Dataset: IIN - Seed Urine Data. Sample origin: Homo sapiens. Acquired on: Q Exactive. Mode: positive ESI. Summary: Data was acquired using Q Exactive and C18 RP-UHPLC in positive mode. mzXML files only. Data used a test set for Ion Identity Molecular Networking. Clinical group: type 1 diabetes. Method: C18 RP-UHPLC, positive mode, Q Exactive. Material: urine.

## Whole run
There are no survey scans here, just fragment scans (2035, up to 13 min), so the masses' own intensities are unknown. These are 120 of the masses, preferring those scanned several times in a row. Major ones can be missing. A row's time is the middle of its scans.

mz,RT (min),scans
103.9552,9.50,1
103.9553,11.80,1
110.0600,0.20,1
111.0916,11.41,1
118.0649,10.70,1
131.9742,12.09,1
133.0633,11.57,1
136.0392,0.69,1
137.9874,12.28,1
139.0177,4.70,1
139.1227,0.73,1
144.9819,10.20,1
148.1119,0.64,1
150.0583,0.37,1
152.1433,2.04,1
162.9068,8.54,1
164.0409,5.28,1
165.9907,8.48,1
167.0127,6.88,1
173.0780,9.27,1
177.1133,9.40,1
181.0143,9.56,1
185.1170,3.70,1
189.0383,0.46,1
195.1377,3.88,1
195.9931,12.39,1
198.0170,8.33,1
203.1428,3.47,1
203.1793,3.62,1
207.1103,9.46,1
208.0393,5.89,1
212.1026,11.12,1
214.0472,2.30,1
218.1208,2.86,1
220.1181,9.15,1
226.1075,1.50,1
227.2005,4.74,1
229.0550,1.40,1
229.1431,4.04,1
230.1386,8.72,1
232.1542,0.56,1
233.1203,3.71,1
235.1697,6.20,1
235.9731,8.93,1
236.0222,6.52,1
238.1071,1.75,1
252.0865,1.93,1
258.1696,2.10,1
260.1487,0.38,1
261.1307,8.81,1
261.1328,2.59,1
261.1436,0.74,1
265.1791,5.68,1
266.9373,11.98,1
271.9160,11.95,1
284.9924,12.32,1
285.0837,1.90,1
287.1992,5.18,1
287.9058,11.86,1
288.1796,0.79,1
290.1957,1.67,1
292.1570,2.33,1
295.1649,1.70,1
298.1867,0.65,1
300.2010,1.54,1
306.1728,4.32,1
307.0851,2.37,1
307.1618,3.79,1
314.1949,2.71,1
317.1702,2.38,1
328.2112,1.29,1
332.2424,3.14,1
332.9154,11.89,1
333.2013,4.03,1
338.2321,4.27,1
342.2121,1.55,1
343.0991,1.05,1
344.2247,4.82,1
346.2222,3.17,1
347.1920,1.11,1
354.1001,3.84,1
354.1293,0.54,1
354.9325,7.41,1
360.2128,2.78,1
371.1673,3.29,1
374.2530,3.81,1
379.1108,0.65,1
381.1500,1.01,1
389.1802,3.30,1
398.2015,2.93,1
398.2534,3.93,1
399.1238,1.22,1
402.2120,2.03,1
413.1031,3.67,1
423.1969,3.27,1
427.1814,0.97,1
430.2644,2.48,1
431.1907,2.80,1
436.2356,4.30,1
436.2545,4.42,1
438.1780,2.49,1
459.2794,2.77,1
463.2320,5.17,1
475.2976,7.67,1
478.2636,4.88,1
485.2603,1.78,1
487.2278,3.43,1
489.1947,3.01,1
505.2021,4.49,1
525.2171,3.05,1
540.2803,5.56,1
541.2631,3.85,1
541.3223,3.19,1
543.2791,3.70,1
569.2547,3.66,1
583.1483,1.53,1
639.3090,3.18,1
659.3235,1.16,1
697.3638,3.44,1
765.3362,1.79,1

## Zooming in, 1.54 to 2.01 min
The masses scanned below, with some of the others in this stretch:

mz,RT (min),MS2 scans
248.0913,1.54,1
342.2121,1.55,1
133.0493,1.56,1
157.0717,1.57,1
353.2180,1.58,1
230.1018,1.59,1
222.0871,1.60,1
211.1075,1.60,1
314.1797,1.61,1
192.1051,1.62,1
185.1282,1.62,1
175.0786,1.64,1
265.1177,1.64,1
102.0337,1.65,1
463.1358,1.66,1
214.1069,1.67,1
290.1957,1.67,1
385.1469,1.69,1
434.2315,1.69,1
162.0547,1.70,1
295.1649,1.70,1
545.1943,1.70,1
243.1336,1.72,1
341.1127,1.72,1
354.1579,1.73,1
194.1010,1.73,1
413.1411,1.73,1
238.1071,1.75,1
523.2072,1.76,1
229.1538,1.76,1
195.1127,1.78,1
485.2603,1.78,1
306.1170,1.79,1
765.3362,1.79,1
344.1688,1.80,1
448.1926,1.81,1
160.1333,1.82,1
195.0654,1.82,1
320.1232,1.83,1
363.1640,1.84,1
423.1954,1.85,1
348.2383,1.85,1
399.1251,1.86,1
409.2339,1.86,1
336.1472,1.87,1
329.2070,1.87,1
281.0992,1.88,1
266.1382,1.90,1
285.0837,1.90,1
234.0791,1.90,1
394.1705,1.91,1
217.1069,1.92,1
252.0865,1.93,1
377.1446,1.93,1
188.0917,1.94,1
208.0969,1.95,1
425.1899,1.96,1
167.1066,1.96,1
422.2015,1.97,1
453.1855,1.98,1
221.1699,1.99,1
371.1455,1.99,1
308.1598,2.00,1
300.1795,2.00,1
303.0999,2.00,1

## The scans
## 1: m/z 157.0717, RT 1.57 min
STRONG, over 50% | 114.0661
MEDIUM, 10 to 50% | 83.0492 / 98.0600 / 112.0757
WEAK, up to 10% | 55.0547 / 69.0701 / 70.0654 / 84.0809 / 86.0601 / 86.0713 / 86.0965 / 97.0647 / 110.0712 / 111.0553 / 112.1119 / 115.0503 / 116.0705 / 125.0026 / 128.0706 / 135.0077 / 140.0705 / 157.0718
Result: Ion C5H9N4O2+, likely [M+H]+ of C5H8N4O2; structure open. Confidence 0.95.
Annotated peaks: 157.0718 = C5H9N4O2+ (precursor); 115.0503 = C4H7N2O2+ loss of CH2N2; 114.0661 = C4H8N3O+ loss of HNCO; 70.0654 = C4H8N+ loss of CHN3O2

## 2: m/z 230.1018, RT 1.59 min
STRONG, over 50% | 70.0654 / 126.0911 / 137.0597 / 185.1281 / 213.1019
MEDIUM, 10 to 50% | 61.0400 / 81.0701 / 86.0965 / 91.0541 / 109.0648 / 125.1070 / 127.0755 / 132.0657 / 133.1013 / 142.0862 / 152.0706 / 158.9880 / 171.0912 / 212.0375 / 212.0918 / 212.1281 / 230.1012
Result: Ion formula C10H16NO5+; adduct and structure open. Confidence 0.93.
Annotated peaks: 230.1012 = C10H16NO5+ (precursor); 212.0918 = C10H14NO4+ loss of H2O; 152.0706 = C8H10NO2+ loss of C2H6O3; 142.0862 = C7H12NO2+ loss of C3H4O3; 137.0597 = C8H9O2+ loss of C2H7NO3; 132.0657 = C5H10NO3+ loss of C5H6O2; 127.0755 = C7H11O2+; 126.0911 = C7H12NO+; 109.0648 = C7H9O+; 91.0541 = C7H7+; 86.0965 = C5H12N+; 81.0701 = C6H9+; 70.0654 = C4H8N+

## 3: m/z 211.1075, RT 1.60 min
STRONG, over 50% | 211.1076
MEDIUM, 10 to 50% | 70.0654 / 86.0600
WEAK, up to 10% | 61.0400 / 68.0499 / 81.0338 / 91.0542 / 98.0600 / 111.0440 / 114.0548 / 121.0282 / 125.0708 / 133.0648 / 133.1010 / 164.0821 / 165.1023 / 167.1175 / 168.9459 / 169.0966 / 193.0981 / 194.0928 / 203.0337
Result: Ion formula C10H15N2O3+; adduct and structure open. Confidence 1.00. Likely class: Carboxylic acids and derivatives.
Chance of each structure for C10H14N2O3 [M+H]+: Cyclic-Pro-hyp, O=C1C2CC(O)CN2C(=O)C2CCCN12 (0.28); Pelopurin A, O=C1C2CCCN2C(=O)C2(O)CCCN12 (0.04); O=C1C2C(O)CCN2C(=O)C2CCCN12 (in silico) (0.04); none of these (0.64)
Annotated peaks: 211.1076 = C10H15N2O3+ (precursor); 125.0708 = C6H9N2O+ loss of C4H6O2; 114.0548 = C5H8NO2+ loss of C5H7NO; 111.0440 = C6H7O2+; 98.0600 = C5H8NO+; 91.0542 = C7H7+; 86.0600 = C4H8NO+; 70.0654 = C4H8N+

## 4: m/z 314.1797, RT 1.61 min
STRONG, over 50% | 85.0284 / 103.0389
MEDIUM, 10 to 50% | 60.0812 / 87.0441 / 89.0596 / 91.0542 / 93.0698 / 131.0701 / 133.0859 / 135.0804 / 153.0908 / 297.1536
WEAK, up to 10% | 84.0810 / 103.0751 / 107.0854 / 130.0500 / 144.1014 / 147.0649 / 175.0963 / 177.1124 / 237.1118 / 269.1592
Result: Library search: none. Tentative formulas, best first: C12H28NO8+ 0.61. Assuming C12H28NO8+: fragment formulas: 297.1536 C12H25O8+, 269.1592 C11H25O7+, 177.1124 C8H17O4+, 153.0908 C9H13O2+, 147.0649 C6H11O4+, 135.0804 C9H11O+, 133.0859 C6H13O3+, 131.0701 C6H11O3+, 107.0854 C8H11+, 103.0751 C5H11O2+, 103.0389 C4H7O3+, 93.0698 C7H9+, 91.0542 C7H7+, 89.0596 C4H9O2+, 87.0441 C4H7O2+, 85.0284 C4H5O2+. Mass differences fit NH3 to 297.1536.

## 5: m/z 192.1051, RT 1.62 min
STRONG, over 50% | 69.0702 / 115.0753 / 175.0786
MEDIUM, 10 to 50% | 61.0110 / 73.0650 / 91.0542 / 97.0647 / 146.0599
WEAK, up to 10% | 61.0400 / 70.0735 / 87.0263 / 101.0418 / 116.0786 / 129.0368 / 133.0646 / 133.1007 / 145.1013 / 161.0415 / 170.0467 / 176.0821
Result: Ion formula C8H18NO2S+; adduct and structure open. Confidence 1.00.
Annotated peaks: 175.0786 = C8H15O2S+ loss of NH3; 115.0753 = C6H11O2+ loss of C2H7NS; 97.0647 = C6H9O+; 91.0542 = C7H7+; 87.0263 = C4H7S+; 73.0650 = C4H9O+; 69.0702 = C5H9+; 61.0110 = C2H5S+

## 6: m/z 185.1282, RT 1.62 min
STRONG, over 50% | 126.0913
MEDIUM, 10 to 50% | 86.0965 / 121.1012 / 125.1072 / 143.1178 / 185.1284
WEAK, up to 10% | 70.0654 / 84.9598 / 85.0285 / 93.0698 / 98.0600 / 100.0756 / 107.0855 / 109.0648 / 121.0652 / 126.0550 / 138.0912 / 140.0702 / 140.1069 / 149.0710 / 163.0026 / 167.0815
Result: Ion formula C9H17N2O2+; adduct and structure open. Confidence 1.00.
Annotated peaks: 185.1284 = C9H17N2O2+ (precursor); 143.1178 = C7H15N2O+ loss of C2H2O; 138.0912 = C8H12NO+ loss of CH5NO; 126.0913 = C7H12NO+ loss of C2H5NO; 126.0550 = C6H8NO2+ loss of C3H9N; 125.1072 = C7H13N2+ loss of C2H4O2; 109.0648 = C7H9O+ loss of C2H8N2O; 107.0855 = C8H11+ loss of CH6N2O2; 100.0756 = C5H10NO+ loss of C4H7NO; 98.0600 = C5H8NO+ loss of C4H9NO; 93.0698 = C7H9+ loss of C2H8N2O2; 86.0965 = C5H12N+ loss of C4H5NO2; 85.0285 = C4H5O2+; 70.0654 = C4H8N+

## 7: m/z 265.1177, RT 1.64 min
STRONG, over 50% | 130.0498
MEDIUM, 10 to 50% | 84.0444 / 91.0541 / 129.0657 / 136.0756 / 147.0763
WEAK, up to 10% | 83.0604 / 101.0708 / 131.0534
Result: Putatively Phenylacetylglutamine (C13H16N2O4, [M+H]+): NC(=O)CCC(NC(=O)Cc1ccccc1)C(=O)O. Belongs to Carboxylic acids and derivatives.
Annotated peaks: 147.0763 = C5H11N2O3+; 136.0756 = C8H10NO+; 130.0498 = C5H8NO3+; 129.0657 = C5H9N2O2+; 101.0708 = C4H9N2O+; 91.0541 = C7H7+ benzyl/tropylium; 84.0444 = C4H6NO+; 83.0604 = C4H7N2+

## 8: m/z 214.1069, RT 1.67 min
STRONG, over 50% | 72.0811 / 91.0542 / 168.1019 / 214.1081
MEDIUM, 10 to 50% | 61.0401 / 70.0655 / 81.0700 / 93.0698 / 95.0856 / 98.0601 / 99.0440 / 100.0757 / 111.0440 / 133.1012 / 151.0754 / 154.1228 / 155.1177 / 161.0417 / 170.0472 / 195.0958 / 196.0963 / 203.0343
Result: Ion C10H16NO4+, likely [M+H]+ of C10H15NO4; structure open. Confidence 0.76.
Annotated peaks: 214.1081 = C10H16NO4+ (precursor); 196.0963 = C10H14NO3+ loss of H2O; 168.1019 = C9H14NO2+ loss of CH2O2; 151.0754 = C9H11O2+ loss of CH5NO2; 111.0440 = C6H7O2+; 100.0757 = C5H10NO+; 99.0440 = C5H7O2+; 98.0601 = C5H8NO+; 95.0856 = C7H11+; 93.0698 = C7H9+; 91.0542 = C7H7+; 81.0700 = C6H9+; 72.0811 = C4H10N+; 70.0655 = C4H8N+

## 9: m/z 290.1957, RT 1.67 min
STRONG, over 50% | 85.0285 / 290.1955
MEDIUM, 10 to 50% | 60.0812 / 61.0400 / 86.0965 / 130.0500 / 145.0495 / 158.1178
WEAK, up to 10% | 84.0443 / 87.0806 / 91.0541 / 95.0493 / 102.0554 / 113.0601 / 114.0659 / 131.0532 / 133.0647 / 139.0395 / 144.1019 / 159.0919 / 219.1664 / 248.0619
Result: Level 3: CAR 7:0;O | C14H27NO5 | [M+H]+. Only the carbons, unsaturation and extra oxygens of the chain are known.
Annotated peaks: 290.1955 = C14H28NO5+ (precursor); 158.1178 = C8H16NO2+; 145.0495 = C6H9O4+; 130.0500 = C5H8NO3+; 113.0601 = C6H9O2+; 95.0493 = C6H7O+; 87.0806 = C5H11O+; 86.0965 = C5H12N+; 85.0285 = C4H5O2+; 60.0812 = C3H10N+

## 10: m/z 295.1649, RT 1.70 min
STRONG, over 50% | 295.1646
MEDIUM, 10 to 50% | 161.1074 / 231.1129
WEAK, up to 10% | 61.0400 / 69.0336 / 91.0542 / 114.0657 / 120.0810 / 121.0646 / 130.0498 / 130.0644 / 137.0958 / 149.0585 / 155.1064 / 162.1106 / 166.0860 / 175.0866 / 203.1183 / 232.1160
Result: Ion formula C15H23N2O4+; adduct and structure open. Confidence 0.93.
Annotated peaks: 295.1646 = C15H23N2O4+ (precursor); 231.1129 = C13H15N2O2+; 161.1074 = C10H13N2+; 155.1064 = C9H15O2+; 130.0498 = C5H8NO3+; 121.0646 = C8H9O+; 91.0542 = C7H7+

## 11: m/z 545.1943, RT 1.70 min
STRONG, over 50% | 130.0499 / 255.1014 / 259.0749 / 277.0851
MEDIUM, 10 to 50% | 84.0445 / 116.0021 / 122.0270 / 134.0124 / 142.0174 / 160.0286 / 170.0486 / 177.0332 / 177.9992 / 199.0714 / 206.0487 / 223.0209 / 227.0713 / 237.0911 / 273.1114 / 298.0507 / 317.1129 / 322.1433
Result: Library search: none. No confident formula. Fragments with one fitting formula: 130.0499 C5H8NO3+, 84.0445 C4H6NO+.

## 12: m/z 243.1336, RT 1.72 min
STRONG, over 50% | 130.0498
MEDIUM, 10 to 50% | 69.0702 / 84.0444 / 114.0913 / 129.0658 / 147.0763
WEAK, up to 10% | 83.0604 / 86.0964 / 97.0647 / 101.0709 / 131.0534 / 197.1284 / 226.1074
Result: Ion formula C11H19N2O4+; adduct and structure open. Confidence 1.00. Likely class: Carboxylic acids and derivatives.
Annotated peaks: 147.0763 = C5H11N2O3+ loss of C6H8O; 130.0498 = C5H8NO3+; 129.0658 = C5H9N2O2+; 114.0913 = C6H12NO+; 101.0709 = C4H9N2O+; 97.0647 = C6H9O+; 84.0444 = C4H6NO+; 83.0604 = C4H7N2+; 69.0702 = C5H9+

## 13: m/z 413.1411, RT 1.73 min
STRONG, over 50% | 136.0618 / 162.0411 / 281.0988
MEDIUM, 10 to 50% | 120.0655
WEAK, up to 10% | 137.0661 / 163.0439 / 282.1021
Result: Neutral formula C15H20N6O8 ([M+H]+); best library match N6-Threonylcarbamoyladenosine, SMILES O=C(O)C(NC(=O)Nc1ncnc2c1ncn2C1OC(CO)C(O)C1O)C(C)O. A positional isomer or stereoisomer could give the same spectrum.
Annotated peaks: 281.0988 = C10H13N6O4+; 162.0411 = C6H4N5O+; 136.0618 = C5H6N5+ protonated adenine; 120.0655 = C4H10NO3+

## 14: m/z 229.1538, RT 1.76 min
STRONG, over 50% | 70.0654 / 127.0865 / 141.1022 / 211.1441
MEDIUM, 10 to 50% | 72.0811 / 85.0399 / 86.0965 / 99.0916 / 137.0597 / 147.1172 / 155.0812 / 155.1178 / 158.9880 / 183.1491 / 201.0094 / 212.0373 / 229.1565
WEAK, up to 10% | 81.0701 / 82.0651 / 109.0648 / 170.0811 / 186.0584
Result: Ion C11H21N2O3+, likely [M+H]+ of C11H20N2O3; structure open. Confidence 0.96. Likely class: Carboxylic acids and derivatives.
Annotated peaks: 229.1565 = C11H21N2O3+ (precursor); 211.1441 = C11H19N2O2+ loss of H2O; 183.1491 = C10H19N2O+ loss of CH2O2; 170.0811 = C8H12NO3+ loss of C3H9N; 155.1178 = C8H15N2O+ loss of C3H6O2; 155.0812 = C7H11N2O2+ loss of C4H10O; 141.1022 = C7H13N2O+ loss of C4H8O2; 137.0597 = C8H9O2+; 127.0865 = C6H11N2O+; 109.0648 = C7H9O+; 99.0916 = C5H11N2+; 86.0965 = C5H12N+; 85.0399 = C3H5N2O+; 82.0651 = C5H8N+; 81.0701 = C6H9+; 72.0811 = C4H10N+; 70.0654 = C4H8N+

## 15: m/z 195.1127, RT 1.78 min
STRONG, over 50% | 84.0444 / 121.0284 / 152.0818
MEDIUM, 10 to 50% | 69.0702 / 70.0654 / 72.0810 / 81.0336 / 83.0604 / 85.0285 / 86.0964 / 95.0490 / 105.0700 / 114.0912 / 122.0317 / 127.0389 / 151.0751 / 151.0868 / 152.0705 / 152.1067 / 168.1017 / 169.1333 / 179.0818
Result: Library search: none. No confident formula. Mass differences fit HCN to 168.1017, HNCO to 152.1067. Fragments with one fitting formula: 152.1067 C9H14NO+, 152.0818 C7H10N3O+, 152.0705 C8H10NO2+, 151.0868 C8H11N2O+, 114.0912 C6H12NO+, 105.0700 C8H9+, 95.0490 C6H7O+, 86.0964 C5H12N+, 85.0285 C4H5O2+, 84.0444 C4H6NO+, 83.0604 C4H7N2+, 81.0336 C5H5O+, 72.0810 C4H10N+, 70.0654 C4H8N+, 69.0702 C5H9+. Possible markers: 86.0964 (leucine or isoleucine immonium), 84.0444 (glutamate or glutamine fragment), 70.0654 (proline immonium).

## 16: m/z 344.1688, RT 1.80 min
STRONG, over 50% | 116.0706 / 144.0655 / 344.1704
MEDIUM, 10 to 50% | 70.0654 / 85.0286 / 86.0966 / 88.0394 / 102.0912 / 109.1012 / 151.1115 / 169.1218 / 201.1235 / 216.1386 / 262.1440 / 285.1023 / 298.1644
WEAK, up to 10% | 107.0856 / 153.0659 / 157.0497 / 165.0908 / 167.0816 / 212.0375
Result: Ion C16H26NO7+, likely [M+H]+ of C16H25NO7; structure open. Confidence 0.83.
Annotated peaks: 344.1704 = C16H26NO7+ (precursor); 298.1644 = C15H24NO5+ loss of CH2O2; 262.1440 = C15H20NO3+; 216.1386 = C14H18NO+; 169.1218 = C10H17O2+; 165.0908 = C10H13O2+; 157.0497 = C7H9O4+; 151.1115 = C10H15O+; 144.0655 = C6H10NO3+; 116.0706 = C5H10NO2+; 109.1012 = C8H13+; 107.0856 = C8H11+; 102.0912 = C5H12NO+; 88.0394 = C3H6NO2+; 86.0966 = C5H12N+; 85.0286 = C4H5O2+; 70.0654 = C4H8N+

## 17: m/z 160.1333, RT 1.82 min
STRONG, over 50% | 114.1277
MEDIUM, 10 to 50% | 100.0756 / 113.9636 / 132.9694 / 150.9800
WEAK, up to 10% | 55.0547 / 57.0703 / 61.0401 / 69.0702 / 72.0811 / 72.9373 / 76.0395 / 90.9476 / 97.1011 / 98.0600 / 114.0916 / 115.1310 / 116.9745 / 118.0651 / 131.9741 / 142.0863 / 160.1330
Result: Ion formula C8H18NO2+; adduct and structure open. Confidence 1.00. Likely class: Carboxylic acids and derivatives.
Annotated peaks: 160.1330 = C8H18NO2+ (precursor); 114.1277 = C7H16N+ loss of CH2O2; 114.0916 = C6H12NO+ loss of C2H6O; 100.0756 = C5H10NO+ loss of C3H8O; 98.0600 = C5H8NO+; 97.1011 = C7H13+ loss of CH5NO2; 76.0395 = C2H6NO2+ loss of C6H12; 72.0811 = C4H10N+ loss of C4H8O2; 57.0703 = C4H9+; 55.0547 = C4H7+

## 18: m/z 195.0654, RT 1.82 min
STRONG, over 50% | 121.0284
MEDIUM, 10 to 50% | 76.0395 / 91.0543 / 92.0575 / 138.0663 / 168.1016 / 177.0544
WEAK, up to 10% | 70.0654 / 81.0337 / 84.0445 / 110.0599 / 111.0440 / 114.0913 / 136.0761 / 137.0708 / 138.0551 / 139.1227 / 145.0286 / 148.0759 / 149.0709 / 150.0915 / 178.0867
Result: Ion C10H11O4+, likely [M+H]+ of C10H10O4; structure open. Confidence 0.93.
Annotated peaks: 177.0544 = C10H9O3+ loss of H2O; 145.0286 = C9H5O2+; 121.0284 = C7H5O2+ loss of C3H6O2; 111.0440 = C6H7O2+ loss of C4H4O2; 91.0543 = C7H7+; 81.0337 = C5H5O+

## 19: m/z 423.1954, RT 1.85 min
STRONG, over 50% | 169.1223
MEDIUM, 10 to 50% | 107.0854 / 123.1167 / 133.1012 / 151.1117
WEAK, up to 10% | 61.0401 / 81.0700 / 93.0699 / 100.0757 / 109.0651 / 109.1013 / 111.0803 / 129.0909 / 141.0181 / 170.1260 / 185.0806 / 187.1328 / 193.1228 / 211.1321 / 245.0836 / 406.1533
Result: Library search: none. Tentative formulas, best first: C17H31N2O10+ 0.10. Fragments with one fitting formula: 169.1223 C10H17O2+, 151.1117 C10H15O+, 141.0181 C6H5O4+, 133.1012 C10H13+, 123.1167 C9H15+, 111.0803 C7H11O+, 109.1013 C8H13+, 107.0854 C8H11+, 93.0699 C7H9+.

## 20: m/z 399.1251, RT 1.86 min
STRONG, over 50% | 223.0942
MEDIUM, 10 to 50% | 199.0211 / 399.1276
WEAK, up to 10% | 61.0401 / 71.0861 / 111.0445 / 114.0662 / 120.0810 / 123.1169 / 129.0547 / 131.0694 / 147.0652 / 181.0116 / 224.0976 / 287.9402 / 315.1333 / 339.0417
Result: Ion C16H24NaO10+, likely [M+Na]+ of C16H24O10; structure open. Confidence 0.94.
Annotated peaks: 399.1276 = C16H24NaO10+ (precursor); 223.0942 = C10H16NaO4+; 199.0211 = C6H8NaO6+; 123.1169 = C9H15+

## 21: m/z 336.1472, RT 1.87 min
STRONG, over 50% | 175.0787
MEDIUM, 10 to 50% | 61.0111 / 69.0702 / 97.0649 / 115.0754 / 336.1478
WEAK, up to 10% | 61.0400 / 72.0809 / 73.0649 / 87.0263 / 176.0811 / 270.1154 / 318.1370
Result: C14H26NO6S+ fits the precursor's mass; [M+H]+ of C14H25NO6S. Structure not assigned.
Annotated peaks: 336.1478 = C14H26NO6S+ (precursor); 270.1154 = C13H20NO3S+; 175.0787 = C8H15O2S+; 115.0754 = C6H11O2+; 97.0649 = C6H9O+; 87.0263 = C4H7S+; 73.0649 = C4H9O+; 69.0702 = C5H9+; 61.0111 = C2H5S+

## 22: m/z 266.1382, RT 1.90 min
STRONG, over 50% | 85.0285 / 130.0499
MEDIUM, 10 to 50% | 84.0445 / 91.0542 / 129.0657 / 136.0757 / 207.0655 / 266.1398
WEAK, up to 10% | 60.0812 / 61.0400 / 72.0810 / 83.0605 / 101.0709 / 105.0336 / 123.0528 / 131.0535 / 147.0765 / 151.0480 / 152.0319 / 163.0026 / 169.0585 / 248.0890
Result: Ion formula C14H20NO4+; adduct and structure open. Confidence 1.00.
Annotated peaks: 266.1398 = C14H20NO4+ (precursor); 207.0655 = C11H11O4+ loss of C3H9N; 136.0757 = C8H10NO+; 130.0499 = C5H8NO3+; 105.0336 = C7H5O+; 91.0542 = C7H7+; 85.0285 = C4H5O2+; 84.0445 = C4H6NO+; 72.0810 = C4H10N+

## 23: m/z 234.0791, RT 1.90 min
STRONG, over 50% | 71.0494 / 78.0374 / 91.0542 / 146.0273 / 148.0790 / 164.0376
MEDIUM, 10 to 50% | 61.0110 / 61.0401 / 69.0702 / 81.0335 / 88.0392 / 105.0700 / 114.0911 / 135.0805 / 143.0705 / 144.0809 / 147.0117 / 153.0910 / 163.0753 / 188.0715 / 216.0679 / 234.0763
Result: Ion C9H16NO4S+, likely [M+H]+ of C9H15NO4S; structure open. Confidence 0.94. Likely class: Fatty Acyls.
Chance of each structure for C9H15NO4S [M+H]+: CC(C)C(=O)NCCSC(=O)CC(=O)O (0.26); CCCC(=O)NCCSC(=O)CC(=O)O (in silico) (0.03); none of these (0.71)
Annotated peaks: 216.0679 = C9H14NO3S+ loss of H2O; 164.0376 = C5H10NO3S+ loss of C4H6O; 153.0910 = C9H13O2+ loss of H3NO2S; 148.0790 = C6H14NOS+ loss of C3H2O3; 147.0117 = C5H7O3S+ loss of C4H9NO; 146.0273 = C5H8NO2S+ loss of C4H8O2; 143.0705 = C7H11O3+ loss of C2H5NOS; 135.0805 = C9H11O+; 114.0911 = C6H12NO+; 105.0700 = C8H9+; 91.0542 = C7H7+; 88.0392 = C3H6NO2+; 81.0335 = C5H5O+; 78.0374 = C2H8NS+; 71.0494 = C4H7O+; 69.0702 = C5H9+; 61.0110 = C2H5S+

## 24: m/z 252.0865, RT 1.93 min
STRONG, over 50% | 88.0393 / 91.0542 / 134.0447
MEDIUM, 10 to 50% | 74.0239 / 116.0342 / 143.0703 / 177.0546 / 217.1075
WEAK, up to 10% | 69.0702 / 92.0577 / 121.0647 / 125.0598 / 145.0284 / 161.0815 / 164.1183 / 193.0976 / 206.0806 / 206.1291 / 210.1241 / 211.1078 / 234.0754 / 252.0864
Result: [M+H]+ of C12H13NO5. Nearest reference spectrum Phenylacetylaspartic acid, O=C(O)CC(NC(=O)Cc1ccccc1)C(=O)O; the fit is partial, so an isomer is as likely. Class: Carboxylic acids and derivatives.
Annotated peaks: 252.0864 = C12H14NO5+ (precursor); 234.0754 = C12H12NO4+ loss of H2O; 206.0806 = C11H12NO3+ loss of CH2O2; 134.0447 = C4H8NO4+; 116.0342 = C4H6NO3+; 91.0542 = C7H7+; 88.0393 = C3H6NO2+; 74.0239 = C2H4NO2+

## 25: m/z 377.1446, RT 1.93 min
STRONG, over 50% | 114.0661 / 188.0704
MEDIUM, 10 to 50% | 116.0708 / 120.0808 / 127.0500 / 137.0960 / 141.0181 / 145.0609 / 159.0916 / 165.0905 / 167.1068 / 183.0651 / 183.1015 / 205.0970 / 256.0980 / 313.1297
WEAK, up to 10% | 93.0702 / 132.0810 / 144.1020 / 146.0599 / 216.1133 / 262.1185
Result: Appears at about the same time as scan 20, and together they fit one molecule, C16H24O10, as [M+Na]+ there and [M+H]+ here. Without that clue: [M+H]+ of C17H20N4O6; probably NC(CC(=O)O)C(=O)NCC(=O)NC(Cc1c[nH]c2ccccc12)C(=O)O or a near isomer. Confidence 0.73.
Annotated peaks: 313.1297 = C16H17N4O3+ loss of CH2O2 + H2O; 262.1185 = C13H16N3O3+; 216.1133 = C12H14N3O+; 205.0970 = C11H13N2O2+; 188.0704 = C11H10NO2+; 183.1015 = C10H15O3+; 183.0651 = C9H11O4+; 167.1068 = C10H15O2+; 165.0905 = C10H13O2+; 159.0916 = C10H11N2+; 146.0599 = C9H8NO+; 145.0609 = C5H9N2O3+; 144.1020 = C7H14NO2+; 141.0181 = C6H5O4+; 137.0960 = C9H13O+; 132.0810 = C9H10N+; 127.0500 = C5H7N2O2+; 120.0808 = C8H10N+; 114.0661 = C4H8N3O+; 93.0702 = C7H9+

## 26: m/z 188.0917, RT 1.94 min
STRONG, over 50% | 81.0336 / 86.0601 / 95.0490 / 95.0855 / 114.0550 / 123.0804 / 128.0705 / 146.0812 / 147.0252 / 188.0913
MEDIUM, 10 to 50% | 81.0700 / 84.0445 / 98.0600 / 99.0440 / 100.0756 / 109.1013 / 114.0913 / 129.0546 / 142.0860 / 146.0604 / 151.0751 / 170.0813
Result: Ion C8H14NO4+, likely [M+H]+ of C8H13NO4; structure open. Confidence 0.77.
Annotated peaks: 188.0913 = C8H14NO4+ (precursor); 170.0813 = C8H12NO3+ loss of H2O; 146.0812 = C6H12NO3+ loss of C2H2O; 142.0860 = C7H12NO2+ loss of CH2O2; 129.0546 = C6H9O3+ loss of C2H5NO; 128.0705 = C6H10NO2+ loss of C2H4O2; 114.0913 = C6H12NO+ loss of C2H2O3; 114.0550 = C5H8NO2+ loss of C3H6O2; 100.0756 = C5H10NO+ loss of C3H4O3; 99.0440 = C5H7O2+ loss of C3H7NO2; 98.0600 = C5H8NO+ loss of C3H6O3; 95.0855 = C7H11+ loss of CH3NO4; 95.0490 = C6H7O+ loss of C2H7NO3; 86.0601 = C4H8NO+; 84.0445 = C4H6NO+; 81.0700 = C6H9+; 81.0336 = C5H5O+

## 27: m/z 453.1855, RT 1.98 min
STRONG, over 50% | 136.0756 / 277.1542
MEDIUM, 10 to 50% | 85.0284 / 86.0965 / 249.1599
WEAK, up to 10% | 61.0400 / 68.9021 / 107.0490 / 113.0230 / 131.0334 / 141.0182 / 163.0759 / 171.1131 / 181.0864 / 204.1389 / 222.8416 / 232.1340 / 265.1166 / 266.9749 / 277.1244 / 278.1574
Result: Ion C21H29N2O9+, likely [M+H]+ of C21H28N2O9; structure open. Confidence 0.98. Likely class: Organooxygen compounds.
Chance of each structure for C21H28N2O9 [M+H]+: CC(C)CC1NC(=O)C(Cc2ccc(OC3OC(C(=O)O)C(O)C(O)C3O)cc2)NC1=O (in silico) (0.16); CCC(C)C1NC(=O)C(Cc2ccc(OC3OC(C(=O)O)C(O)C(O)C3O)cc2)NC1=O (in silico) (0.05); none of these (0.79)
Annotated peaks: 277.1542 = C15H21N2O3+; 249.1599 = C14H21N2O2+; 204.1389 = C13H18NO+; 163.0759 = C10H11O2+; 141.0182 = C6H5O4+; 136.0756 = C8H10NO+; 131.0334 = C5H7O4+; 107.0490 = C7H7O+; 86.0965 = C5H12N+; 85.0284 = C4H5O2+

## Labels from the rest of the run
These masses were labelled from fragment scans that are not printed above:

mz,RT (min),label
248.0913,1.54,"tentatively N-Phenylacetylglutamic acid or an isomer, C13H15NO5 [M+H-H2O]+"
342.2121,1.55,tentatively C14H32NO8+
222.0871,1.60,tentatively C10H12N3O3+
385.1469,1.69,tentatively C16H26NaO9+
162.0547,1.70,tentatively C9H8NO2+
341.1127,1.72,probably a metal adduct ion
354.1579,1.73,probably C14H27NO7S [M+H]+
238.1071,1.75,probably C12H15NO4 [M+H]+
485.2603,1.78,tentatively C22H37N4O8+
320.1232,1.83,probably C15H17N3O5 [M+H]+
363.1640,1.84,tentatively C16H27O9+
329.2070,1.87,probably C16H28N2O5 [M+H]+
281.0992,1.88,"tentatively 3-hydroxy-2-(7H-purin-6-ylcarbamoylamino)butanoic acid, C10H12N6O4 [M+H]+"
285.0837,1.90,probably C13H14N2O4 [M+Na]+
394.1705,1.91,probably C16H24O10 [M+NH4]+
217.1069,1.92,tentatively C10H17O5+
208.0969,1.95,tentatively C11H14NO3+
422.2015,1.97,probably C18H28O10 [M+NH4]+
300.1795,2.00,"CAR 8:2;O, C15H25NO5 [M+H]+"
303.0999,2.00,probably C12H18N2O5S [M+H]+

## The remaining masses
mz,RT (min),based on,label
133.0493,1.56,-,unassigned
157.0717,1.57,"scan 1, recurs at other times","probably C5H8N4O2 [M+H]+ (perhaps background, or a peak's tail)"
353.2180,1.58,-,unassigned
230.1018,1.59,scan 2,C10H16NO5+
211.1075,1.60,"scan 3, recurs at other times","C10H15N2O3+ (perhaps background, or a peak's tail)"
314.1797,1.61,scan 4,unassigned
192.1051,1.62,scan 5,C8H18NO2S+
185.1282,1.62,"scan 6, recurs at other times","C9H17N2O2+ (perhaps background, or a peak's tail)"
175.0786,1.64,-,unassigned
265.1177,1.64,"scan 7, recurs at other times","putatively Phenylacetylglutamine, C13H16N2O4 [M+H]+ (perhaps background, or a peak's tail)"
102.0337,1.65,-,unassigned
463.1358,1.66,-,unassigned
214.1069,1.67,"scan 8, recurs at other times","probably C10H15NO4 [M+H]+ (perhaps background, or a peak's tail)"
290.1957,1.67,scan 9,"CAR 7:0;O, C14H27NO5 [M+H]+"
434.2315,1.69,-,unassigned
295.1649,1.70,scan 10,C15H23N2O4+
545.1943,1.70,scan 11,unassigned
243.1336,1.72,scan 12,C11H19N2O4+
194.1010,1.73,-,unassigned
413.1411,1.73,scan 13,"putatively N6-Threonylcarbamoyladenosine, C15H20N6O8 [M+H]+"
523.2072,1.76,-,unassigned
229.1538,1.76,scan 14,probably C11H20N2O3 [M+H]+
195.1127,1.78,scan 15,unassigned
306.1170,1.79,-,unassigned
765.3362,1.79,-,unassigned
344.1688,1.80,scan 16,probably C16H25NO7 [M+H]+
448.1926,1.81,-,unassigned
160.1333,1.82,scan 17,C8H18NO2+
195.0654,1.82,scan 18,probably C10H10O4 [M+H]+
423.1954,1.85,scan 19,unassigned
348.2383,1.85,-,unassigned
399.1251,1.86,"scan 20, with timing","probably C16H24O10 [M+Na]+, though it may just be [M+Na]+ of the molecule that gives 377.1446 (C17H20N4O6)"
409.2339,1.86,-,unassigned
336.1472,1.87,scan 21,probably C14H25NO6S [M+H]+
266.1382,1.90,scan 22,C14H20NO4+
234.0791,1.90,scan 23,probably C9H15NO4S [M+H]+
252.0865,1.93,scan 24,"tentatively Phenylacetylaspartic acid or an isomer, C12H13NO5 [M+H]+"
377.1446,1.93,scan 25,"likely NC(CC(=O)O)C(=O)NCC(=O)NC(Cc1c[nH]c2ccccc12)C(=O)O or an isomer, C17H20N4O6 [M+H]+"
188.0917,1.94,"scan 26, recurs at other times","probably C8H13NO4 [M+H]+ (perhaps background, or a peak's tail)"
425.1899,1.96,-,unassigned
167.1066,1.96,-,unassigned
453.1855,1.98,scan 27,probably C21H28N2O9 [M+H]+
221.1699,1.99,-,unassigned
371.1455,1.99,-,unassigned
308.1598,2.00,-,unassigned